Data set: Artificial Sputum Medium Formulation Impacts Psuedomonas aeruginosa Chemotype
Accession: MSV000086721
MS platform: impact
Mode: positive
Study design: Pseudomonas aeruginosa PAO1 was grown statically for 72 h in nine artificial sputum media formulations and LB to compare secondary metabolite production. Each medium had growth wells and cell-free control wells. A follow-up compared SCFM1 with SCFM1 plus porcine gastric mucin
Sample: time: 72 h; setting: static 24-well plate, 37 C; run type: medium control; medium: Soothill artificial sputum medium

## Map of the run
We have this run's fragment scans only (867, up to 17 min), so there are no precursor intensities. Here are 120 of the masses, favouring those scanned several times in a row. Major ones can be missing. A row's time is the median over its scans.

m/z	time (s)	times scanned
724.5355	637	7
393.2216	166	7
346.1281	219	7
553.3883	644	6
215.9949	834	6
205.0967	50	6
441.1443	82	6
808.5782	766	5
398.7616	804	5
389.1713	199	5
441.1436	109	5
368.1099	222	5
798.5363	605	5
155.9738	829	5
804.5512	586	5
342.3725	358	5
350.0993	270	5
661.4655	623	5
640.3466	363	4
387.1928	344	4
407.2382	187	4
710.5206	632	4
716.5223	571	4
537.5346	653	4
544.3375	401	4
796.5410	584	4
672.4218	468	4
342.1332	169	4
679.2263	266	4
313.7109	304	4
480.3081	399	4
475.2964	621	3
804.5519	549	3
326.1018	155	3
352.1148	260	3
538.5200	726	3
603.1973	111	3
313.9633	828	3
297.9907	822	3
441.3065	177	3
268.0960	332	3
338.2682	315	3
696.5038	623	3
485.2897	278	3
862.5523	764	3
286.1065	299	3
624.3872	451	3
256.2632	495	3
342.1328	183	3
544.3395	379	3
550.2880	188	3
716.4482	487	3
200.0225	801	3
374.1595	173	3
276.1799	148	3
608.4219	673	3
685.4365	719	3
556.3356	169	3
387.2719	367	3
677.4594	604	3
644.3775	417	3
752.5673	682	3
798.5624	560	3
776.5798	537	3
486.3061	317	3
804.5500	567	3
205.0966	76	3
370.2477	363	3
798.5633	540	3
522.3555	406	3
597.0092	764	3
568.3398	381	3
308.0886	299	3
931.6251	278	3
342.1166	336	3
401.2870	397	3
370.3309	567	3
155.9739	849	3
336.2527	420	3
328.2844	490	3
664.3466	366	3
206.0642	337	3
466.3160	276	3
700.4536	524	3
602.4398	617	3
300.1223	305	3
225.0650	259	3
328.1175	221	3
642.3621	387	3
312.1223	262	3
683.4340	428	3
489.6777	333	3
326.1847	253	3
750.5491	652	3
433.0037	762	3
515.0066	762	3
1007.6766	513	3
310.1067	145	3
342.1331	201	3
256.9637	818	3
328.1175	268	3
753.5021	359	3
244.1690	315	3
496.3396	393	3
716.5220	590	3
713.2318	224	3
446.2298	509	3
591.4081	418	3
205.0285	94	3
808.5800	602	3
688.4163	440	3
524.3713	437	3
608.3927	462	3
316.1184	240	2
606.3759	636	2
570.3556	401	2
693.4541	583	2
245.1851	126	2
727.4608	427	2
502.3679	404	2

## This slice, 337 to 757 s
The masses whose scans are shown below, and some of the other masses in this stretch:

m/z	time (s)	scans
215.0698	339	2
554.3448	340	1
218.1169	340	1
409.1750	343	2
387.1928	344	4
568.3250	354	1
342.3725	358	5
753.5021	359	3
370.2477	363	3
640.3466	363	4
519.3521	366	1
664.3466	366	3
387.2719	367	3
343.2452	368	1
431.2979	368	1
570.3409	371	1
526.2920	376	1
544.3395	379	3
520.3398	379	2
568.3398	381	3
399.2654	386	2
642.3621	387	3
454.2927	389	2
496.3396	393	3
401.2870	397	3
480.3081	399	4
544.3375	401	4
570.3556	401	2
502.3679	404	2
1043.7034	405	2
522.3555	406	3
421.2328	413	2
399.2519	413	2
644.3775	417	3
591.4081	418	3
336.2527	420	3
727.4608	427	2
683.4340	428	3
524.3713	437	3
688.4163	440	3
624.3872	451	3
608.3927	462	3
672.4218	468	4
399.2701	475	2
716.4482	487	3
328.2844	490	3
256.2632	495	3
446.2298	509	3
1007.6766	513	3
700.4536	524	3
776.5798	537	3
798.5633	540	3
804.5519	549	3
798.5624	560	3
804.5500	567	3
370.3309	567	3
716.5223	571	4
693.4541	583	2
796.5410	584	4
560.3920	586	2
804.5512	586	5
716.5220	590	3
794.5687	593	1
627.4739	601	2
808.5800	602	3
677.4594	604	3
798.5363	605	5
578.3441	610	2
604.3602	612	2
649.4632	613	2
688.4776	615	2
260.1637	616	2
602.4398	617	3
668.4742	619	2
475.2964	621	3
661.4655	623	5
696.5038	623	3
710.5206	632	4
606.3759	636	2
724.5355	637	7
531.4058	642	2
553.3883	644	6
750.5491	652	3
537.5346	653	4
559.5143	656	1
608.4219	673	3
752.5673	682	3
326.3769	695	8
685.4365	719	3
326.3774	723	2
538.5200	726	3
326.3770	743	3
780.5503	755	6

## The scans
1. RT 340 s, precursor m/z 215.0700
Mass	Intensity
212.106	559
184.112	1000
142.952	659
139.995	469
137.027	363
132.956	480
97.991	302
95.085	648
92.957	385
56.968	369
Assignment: No confident match or formula.

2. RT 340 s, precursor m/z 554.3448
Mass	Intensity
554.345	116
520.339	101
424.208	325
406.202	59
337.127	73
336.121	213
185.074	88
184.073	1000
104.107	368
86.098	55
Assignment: C26H53NO9P+; most likely C26H52NO9P as [M+H]+. No structure assigned. Likely class: Glycerophospholipids.
Structure candidates for C26H52NO9P [M+H]+, most likely first:
  CC(=O)OC(COCCCCCCCCCCCCCCCC(=O)O)COP(=O)([O-])OCC[N+](C)(C)C: 0.15
  CCCCCCCCC1OC1CCCCCCCC(=O)OCC(COP(=O)([O-])OCC[N+](C)(C)C)OO (in silico): 0.06
  none of these: 0.79
Fragment ions:
  104.107 C5H14NO+
  424.208 C18H35NO8P+ loss of C8H18O
  554.345 precursor

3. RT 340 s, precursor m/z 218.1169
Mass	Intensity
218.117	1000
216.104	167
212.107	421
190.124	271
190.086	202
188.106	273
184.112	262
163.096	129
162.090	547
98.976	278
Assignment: Best ion formula, uncertain: C13H16NO2+.

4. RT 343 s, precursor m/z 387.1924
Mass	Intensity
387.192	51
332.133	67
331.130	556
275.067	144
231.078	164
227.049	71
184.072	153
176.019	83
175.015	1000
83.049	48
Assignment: Best ion formula, uncertain: C19H32O6P+.
Structure candidates for C19H31O6P [M+H]+, most likely first:
  CC(C)(C)c1ccc(OP2(=O)OCC(CO)(CO)CO2)c(C(C)(C)C)c1 (in silico): 0.18
  none of these: 0.82
Fragment ions:
  83.049 C5H7O+
  175.015 C6H8O4P+
  231.078 C10H16O4P+ loss of C9H16O2
  275.067 C11H16O6P+ loss of C8H16
  331.130 C15H24O6P+ loss of C4H8
  387.192 precursor

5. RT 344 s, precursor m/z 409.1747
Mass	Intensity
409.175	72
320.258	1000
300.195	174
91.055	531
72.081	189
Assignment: Best ion formula, uncertain: C21H26N2NaO5+. This ion alone may not settle the call. Some main peaks are unassigned, so the spectrum may be mixed.

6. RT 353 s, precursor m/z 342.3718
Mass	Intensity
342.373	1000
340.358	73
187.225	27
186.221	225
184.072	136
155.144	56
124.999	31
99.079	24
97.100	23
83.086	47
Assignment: By mass alone: 83.086 C6H11+.

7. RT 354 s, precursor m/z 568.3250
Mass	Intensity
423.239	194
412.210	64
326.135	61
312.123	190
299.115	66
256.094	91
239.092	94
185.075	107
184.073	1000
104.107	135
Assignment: A weak lead: PC 18:1;O2, C26H50NO10P, [M+H]+.
Fragment ions:
  104.107 C5H14NO+
  239.092 C12H15O5+
  256.094 C8H19NO6P+
  312.123 C18H18NO4+
  326.135 C12H25NO7P+
  412.210 C17H35NO8P+ loss of C9H16O2
  423.239 C23H35O7+

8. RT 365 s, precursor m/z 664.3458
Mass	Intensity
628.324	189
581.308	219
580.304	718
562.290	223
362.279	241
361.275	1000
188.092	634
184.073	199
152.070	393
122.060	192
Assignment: C31H55NO12P+; most likely C31H54NO12P as [M+H]+. No structure assigned.
Structure candidates for C31H54NO12P [M+H]+, most likely first:
  CCCCCC=CCC=CCC=CCC=CCCCC(=O)OC(CO)COP(=O)(O)OCCNCC1(O)OCC(O)C(O)C1O (in silico): 0.13
  CCCCCC=CCC=CCC=CCC=CCCCC(=O)OCC(O)COP(=O)(O)OCCNCC1(O)OCC(O)C(O)C1O (in silico): 0.06
  none of these: 0.81
Fragment ions:
  122.060 C7H8NO+
  152.070 C8H10NO2+
  188.092 C8H14NO4+
  361.275 C23H37O3+
  562.290 C27H47O10P+•
  580.304 C30H47NO8P+
  628.324 C31H51NO10P+ loss of 2 H2O

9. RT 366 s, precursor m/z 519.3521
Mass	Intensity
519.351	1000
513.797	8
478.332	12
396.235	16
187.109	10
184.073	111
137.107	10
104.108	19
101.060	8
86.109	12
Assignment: By mass alone: 137.107 C8H13N2+, 101.060 C5H9O2+.

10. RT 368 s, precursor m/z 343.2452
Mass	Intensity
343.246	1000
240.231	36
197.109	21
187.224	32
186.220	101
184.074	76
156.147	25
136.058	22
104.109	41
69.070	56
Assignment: By mass alone: 69.070 C5H9+.

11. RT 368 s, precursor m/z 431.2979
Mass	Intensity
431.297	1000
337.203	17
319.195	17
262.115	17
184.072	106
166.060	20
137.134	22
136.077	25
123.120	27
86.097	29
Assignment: By mass alone: 86.097 C5H12N+.

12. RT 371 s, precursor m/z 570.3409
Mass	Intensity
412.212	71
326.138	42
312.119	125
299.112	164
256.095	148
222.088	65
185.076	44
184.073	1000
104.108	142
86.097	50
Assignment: By mass alone: 104.108 C5H14NO+, 86.097 C5H12N+.

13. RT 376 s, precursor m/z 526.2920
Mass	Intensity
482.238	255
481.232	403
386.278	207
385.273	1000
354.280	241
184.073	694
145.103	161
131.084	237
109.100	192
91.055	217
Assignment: Best ion formula, uncertain: C27H45NO7P+. Likely class: Glycerophospholipids.
Fragment ions:
  91.055 C7H7+
  109.100 C8H13+
  354.280 C24H36NO+ loss of C3H9O6P
  385.273 C25H37O3+ loss of C2H8NO4P

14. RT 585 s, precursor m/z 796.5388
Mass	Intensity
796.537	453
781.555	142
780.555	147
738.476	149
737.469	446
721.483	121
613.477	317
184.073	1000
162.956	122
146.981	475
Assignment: Precursor loses C3H9N to 737.469.

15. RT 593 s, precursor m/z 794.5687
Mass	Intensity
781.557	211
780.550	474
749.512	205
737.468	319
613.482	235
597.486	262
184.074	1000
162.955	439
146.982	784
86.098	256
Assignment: C45H81NO8P+; most likely C45H80NO8P as [M+H]+. No structure assigned. Likely class: Glycerophospholipids.
Fragment ions:
  749.512 C43H74O8P+ loss of C2H7N
  780.550 C44H79NO8P+ loss of CH2

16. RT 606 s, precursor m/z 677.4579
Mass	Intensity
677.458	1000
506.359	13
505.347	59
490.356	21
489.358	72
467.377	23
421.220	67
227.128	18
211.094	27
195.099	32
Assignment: Best ion formula, uncertain: C37H66NaO9+.
Fragment ions:
  195.099 C9H16NaO3+
  211.094 C9H16NaO4+
  227.128 C12H19O4+
  421.220 C21H34NaO7+
  489.358 C30H49O5+
  677.458 precursor

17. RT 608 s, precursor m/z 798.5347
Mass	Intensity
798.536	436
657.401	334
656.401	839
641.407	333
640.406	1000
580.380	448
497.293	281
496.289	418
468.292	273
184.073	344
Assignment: No confident match or formula.

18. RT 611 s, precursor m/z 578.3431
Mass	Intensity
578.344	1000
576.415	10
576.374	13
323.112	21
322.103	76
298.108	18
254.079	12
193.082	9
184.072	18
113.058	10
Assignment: Best ion formula, uncertain: C33H49NNaO6+. A better scan would help confirm this.

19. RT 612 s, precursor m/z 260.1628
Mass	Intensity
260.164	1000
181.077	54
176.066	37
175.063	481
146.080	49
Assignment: Best ion formula, uncertain: C16H22NO2+. A better scan would help confirm this.
Structure candidates for C16H21NO2 [M+H]+, most likely first:
  2-heptyl-3-hydroxy-4(1H)-Quinolone, CCCCCCCc1nc2ccccc2c(O)c1O: 0.45
  none of these: 0.55
Fragment ions:
  175.063 C10H9NO2+•
  260.164 precursor

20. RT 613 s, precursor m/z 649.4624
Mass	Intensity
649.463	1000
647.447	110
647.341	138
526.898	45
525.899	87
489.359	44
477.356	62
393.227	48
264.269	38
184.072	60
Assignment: Unassigned.

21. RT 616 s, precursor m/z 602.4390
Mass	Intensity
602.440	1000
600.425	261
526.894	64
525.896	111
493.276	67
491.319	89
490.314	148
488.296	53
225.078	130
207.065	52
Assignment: Best ion formula, uncertain: C34H61NNaO6+. A better scan would help confirm this.

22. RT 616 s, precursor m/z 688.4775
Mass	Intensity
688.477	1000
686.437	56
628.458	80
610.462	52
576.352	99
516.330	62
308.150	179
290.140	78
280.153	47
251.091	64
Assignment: Precursor loses C2H4O2 to 628.458.

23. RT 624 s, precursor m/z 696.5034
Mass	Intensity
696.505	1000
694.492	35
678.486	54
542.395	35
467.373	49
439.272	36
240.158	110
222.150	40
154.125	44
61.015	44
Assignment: Best ion formula, uncertain: C39H70NO9+. A better scan would help confirm this.

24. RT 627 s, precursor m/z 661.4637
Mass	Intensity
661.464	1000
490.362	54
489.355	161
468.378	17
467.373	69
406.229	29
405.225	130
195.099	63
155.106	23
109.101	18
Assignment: Best ion formula, uncertain: C37H66NaO8+.
Fragment ions:
  109.101 C8H13+
  155.106 C9H15O2+
  195.099 C9H16NaO3+
  405.225 C21H34NaO6+
  661.464 precursor

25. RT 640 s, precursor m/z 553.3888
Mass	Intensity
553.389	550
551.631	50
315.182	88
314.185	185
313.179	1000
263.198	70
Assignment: C30H58NaO5S+; most likely C30H58O5S as [M+Na]+. No structure assigned.
Structure candidates for C30H58O5S [M+Na]+, most likely first:
  Didodecyl 3,3'-sulphinylbispropionate, CCCCCCCCCCCCOC(=O)CC[S+]([O-])CCC(=O)OCCCCCCCCCCCC: 0.37
  none of these: 0.63
Fragment ions:
  263.198 C15H28NaO2+
  313.179 C15H30NaO3S+
  553.389 precursor

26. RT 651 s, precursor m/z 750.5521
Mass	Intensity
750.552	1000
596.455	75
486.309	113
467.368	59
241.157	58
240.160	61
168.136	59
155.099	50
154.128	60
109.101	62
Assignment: By mass alone: 109.101 C8H13+.

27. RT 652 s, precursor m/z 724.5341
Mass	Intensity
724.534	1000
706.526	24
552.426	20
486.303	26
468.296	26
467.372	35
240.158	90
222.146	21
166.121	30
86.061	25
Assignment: Precursor loses H2O to 706.526. By mass alone: 86.061 C4H8NO+.

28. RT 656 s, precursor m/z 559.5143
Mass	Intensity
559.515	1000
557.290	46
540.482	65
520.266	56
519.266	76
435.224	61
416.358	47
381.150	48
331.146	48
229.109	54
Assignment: Best ion formula, uncertain: C34H68N2NaO2+. This ion alone may not settle the call.

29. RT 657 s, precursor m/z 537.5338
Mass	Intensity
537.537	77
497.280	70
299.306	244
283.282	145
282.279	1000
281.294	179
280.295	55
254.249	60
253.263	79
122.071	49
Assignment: Tentatively N-[2-(hexadecanoylamino)ethyl]hexadecanamide, CCCCCCCCCCCCCCCC(=O)NCCNC(=O)CCCCCCCCCCCCCCC or a related isomer (C34H68N2O2, [M+H]+). Likely class: Fatty Acyls.
Fragment ions:
  253.263 C16H33N2+
  254.249 C16H32NO+
  281.294 C18H37N2+
  282.279 C18H36NO+
  299.306 C18H39N2O+
  537.537 precursor

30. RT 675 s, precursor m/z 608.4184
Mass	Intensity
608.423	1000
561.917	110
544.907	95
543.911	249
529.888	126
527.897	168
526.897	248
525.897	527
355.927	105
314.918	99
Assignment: Best ion formula, uncertain: C36H60NNaO3P+. This ion alone may not settle the call. Some main peaks are unassigned, so the spectrum may be mixed.

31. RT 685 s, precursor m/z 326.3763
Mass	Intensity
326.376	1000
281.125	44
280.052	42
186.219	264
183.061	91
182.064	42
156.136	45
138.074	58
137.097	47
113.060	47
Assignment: Composition C22H48N+; not identified further. A better scan would help confirm this.

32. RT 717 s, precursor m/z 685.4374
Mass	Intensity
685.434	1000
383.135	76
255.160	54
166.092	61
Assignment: Best ion formula, uncertain: C42H63NaO4P+. This ion alone may not settle the call.

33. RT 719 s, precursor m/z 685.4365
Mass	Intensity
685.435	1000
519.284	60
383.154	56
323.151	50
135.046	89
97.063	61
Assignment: Composition C42H63NaO4P+; not identified further. This ion alone may not settle the call.

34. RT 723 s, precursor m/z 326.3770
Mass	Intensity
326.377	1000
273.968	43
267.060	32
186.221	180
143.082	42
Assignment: Tentatively Didecyl-dimethylammonium, CCCCCCCCCC[N+](C)(C)CCCCCCCCCC or a related isomer (C22H48N, [M]+). Likely class: Organonitrogen compounds.
Fragment ions:
  186.221 C12H28N+ loss of C10H20
  326.377 precursor

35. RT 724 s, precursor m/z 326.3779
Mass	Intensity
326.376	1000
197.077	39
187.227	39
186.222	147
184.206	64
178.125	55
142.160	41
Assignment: Tentatively Didecyl-dimethylammonium, CCCCCCCCCC[N+](C)(C)CCCCCCCCCC or a related isomer (C22H48N, [M]+). Likely class: Organonitrogen compounds.
Fragment ions:
  184.206 C12H26N+ loss of C10H22
  186.222 C12H28N+ loss of C10H20
  326.376 precursor

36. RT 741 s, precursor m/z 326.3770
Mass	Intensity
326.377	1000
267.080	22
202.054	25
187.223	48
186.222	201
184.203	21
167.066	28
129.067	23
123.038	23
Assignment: Tentatively Didecyl-dimethylammonium, CCCCCCCCCC[N+](C)(C)CCCCCCCCCC or a related isomer (C22H48N, [M]+). Likely class: Organonitrogen compounds. A better scan would help confirm this.
Fragment ions:
  186.222 C12H28N+ loss of C10H20
  326.377 precursor

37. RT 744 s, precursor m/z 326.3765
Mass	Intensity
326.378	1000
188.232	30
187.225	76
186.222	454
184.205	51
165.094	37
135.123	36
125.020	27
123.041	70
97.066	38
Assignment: Tentatively Didecyl-dimethylammonium, CCCCCCCCCC[N+](C)(C)CCCCCCCCCC or a related isomer (C22H48N, [M]+). Likely class: Organonitrogen compounds. A better scan would help confirm this.
Fragment ions:
  186.222 C12H28N+ loss of C10H20
  326.378 precursor

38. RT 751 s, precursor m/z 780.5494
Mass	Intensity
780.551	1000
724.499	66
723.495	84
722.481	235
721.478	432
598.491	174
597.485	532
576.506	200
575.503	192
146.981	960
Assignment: C42H80NNaO8P+; most likely C42H80NO8P as [M+Na]+. No structure assigned. Likely class: Glycerophospholipids.
Fragment ions:
  146.981 C2H5NaO4P+
  721.478 C39H71NaO8P+ loss of C3H9N
  723.495 C39H73NaO8P+ loss of C3H7N
  780.551 precursor

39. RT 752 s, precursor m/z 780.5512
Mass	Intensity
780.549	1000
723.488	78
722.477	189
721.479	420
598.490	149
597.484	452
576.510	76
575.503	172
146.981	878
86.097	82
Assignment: C42H80NNaO8P+; most likely C42H80NO8P as [M+Na]+. No structure assigned. Likely class: Glycerophospholipids.
Fragment ions:
  86.097 C5H12N+
  146.981 C2H5NaO4P+
  721.479 C39H71NaO8P+ loss of C3H9N
  722.477 C38H70NNaO8P+ loss of C4H10
  780.549 precursor

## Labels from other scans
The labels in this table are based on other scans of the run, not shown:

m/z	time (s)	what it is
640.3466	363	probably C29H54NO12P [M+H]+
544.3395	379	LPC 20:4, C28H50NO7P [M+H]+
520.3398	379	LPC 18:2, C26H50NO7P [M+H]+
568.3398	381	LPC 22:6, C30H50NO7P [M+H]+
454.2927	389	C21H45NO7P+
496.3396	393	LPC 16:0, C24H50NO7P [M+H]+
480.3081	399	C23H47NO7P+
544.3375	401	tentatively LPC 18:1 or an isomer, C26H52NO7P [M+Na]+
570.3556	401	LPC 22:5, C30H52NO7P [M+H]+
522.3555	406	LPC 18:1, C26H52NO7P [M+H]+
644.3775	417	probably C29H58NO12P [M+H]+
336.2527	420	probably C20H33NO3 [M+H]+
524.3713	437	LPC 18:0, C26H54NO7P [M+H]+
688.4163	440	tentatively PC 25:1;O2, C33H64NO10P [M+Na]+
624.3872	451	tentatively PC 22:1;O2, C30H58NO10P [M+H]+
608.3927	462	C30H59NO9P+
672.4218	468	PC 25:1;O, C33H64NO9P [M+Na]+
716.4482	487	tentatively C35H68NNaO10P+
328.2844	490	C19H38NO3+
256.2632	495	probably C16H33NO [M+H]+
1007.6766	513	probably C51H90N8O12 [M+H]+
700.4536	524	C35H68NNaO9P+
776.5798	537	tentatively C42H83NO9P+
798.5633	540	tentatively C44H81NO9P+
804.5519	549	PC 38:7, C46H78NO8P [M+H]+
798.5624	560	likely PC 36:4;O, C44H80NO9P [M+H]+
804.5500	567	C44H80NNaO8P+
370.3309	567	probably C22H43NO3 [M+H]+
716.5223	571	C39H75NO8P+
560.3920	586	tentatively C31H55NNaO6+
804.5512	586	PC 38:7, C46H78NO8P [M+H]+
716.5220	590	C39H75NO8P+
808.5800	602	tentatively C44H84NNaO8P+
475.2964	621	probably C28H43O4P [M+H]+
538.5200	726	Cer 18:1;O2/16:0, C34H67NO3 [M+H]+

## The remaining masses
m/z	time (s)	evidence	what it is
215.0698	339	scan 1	unlabelled
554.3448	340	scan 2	probably C26H52NO9P [M+H]+
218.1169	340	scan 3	tentatively C13H16NO2+
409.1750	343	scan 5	tentatively C21H26N2NaO5+ (the spectrum may be mixed)
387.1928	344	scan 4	tentatively C19H32O6P+
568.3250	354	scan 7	tentatively PC 18:1;O2, C26H50NO10P [M+H]+
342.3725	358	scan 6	unlabelled
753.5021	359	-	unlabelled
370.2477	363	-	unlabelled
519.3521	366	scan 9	unlabelled
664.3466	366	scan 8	probably C31H54NO12P [M+H]+
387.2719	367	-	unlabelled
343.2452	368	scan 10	unlabelled
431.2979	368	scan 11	unlabelled
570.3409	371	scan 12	unlabelled
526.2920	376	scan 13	tentatively C27H45NO7P+
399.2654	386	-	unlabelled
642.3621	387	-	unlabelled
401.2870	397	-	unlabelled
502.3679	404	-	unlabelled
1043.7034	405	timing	probably [2M+H]+ of the molecule that gives 522.3555 (LPC 18:1)
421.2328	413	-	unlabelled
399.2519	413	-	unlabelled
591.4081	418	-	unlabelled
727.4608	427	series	likely an ethoxylated polymer, one of a series 44.026 Da apart in neutral mass
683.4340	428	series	likely an ethoxylated polymer, one of a series 44.026 Da apart in neutral mass
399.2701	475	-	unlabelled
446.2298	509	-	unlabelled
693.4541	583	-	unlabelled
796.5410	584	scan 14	unlabelled
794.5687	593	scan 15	probably C45H80NO8P [M+H]+
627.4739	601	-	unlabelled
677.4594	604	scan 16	tentatively C37H66NaO9+
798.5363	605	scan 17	unlabelled
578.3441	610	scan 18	tentatively C33H49NNaO6+
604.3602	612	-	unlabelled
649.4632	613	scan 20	unlabelled
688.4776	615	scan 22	unlabelled
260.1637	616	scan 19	tentatively C16H22NO2+
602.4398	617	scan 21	tentatively C34H61NNaO6+
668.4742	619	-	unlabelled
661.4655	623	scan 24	tentatively C37H66NaO8+
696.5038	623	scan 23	tentatively C39H70NO9+
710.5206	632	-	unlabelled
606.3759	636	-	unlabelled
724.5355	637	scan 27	unlabelled
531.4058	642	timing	probably [M+H]+ of the molecule that gives 553.3883 (C30H58O5S)
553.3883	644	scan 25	probably C30H58O5S [M+Na]+
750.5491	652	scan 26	unlabelled
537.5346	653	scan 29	tentatively N-[2-(hexadecanoylamino)ethyl]hexadecanamide or an isomer, C34H68N2O2 [M+H]+, usually a lab contaminant
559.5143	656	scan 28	tentatively C34H68N2NaO2+
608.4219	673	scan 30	tentatively C36H60NNaO3P+ (the spectrum may be mixed)
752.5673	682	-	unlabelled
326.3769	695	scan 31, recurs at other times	probably C22H48N+ (perhaps background, or a peak's tail)
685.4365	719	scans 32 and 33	tentatively C42H63NaO4P+
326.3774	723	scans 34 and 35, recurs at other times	tentatively Didecyl-dimethylammonium or an isomer, C22H48N [M]+, usually a lab contaminant (perhaps background, or a peak's tail)
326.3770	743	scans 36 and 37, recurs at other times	tentatively Didecyl-dimethylammonium or an isomer, C22H48N [M]+, usually a lab contaminant (perhaps background, or a peak's tail)
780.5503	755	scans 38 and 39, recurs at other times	probably C42H80NO8P [M+Na]+ (perhaps background, or a peak's tail)

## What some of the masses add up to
- At 406 s, 2 masses probably come from one molecule, LPC 18:1 (C26H52NO7P): 522.3555 [M+H]+ and 1043.7034 [2M+H]+.
- At 644 s, 2 masses probably come from one molecule, C30H58O5S: 553.3883 [M+Na]+ and 531.4058 [M+H]+.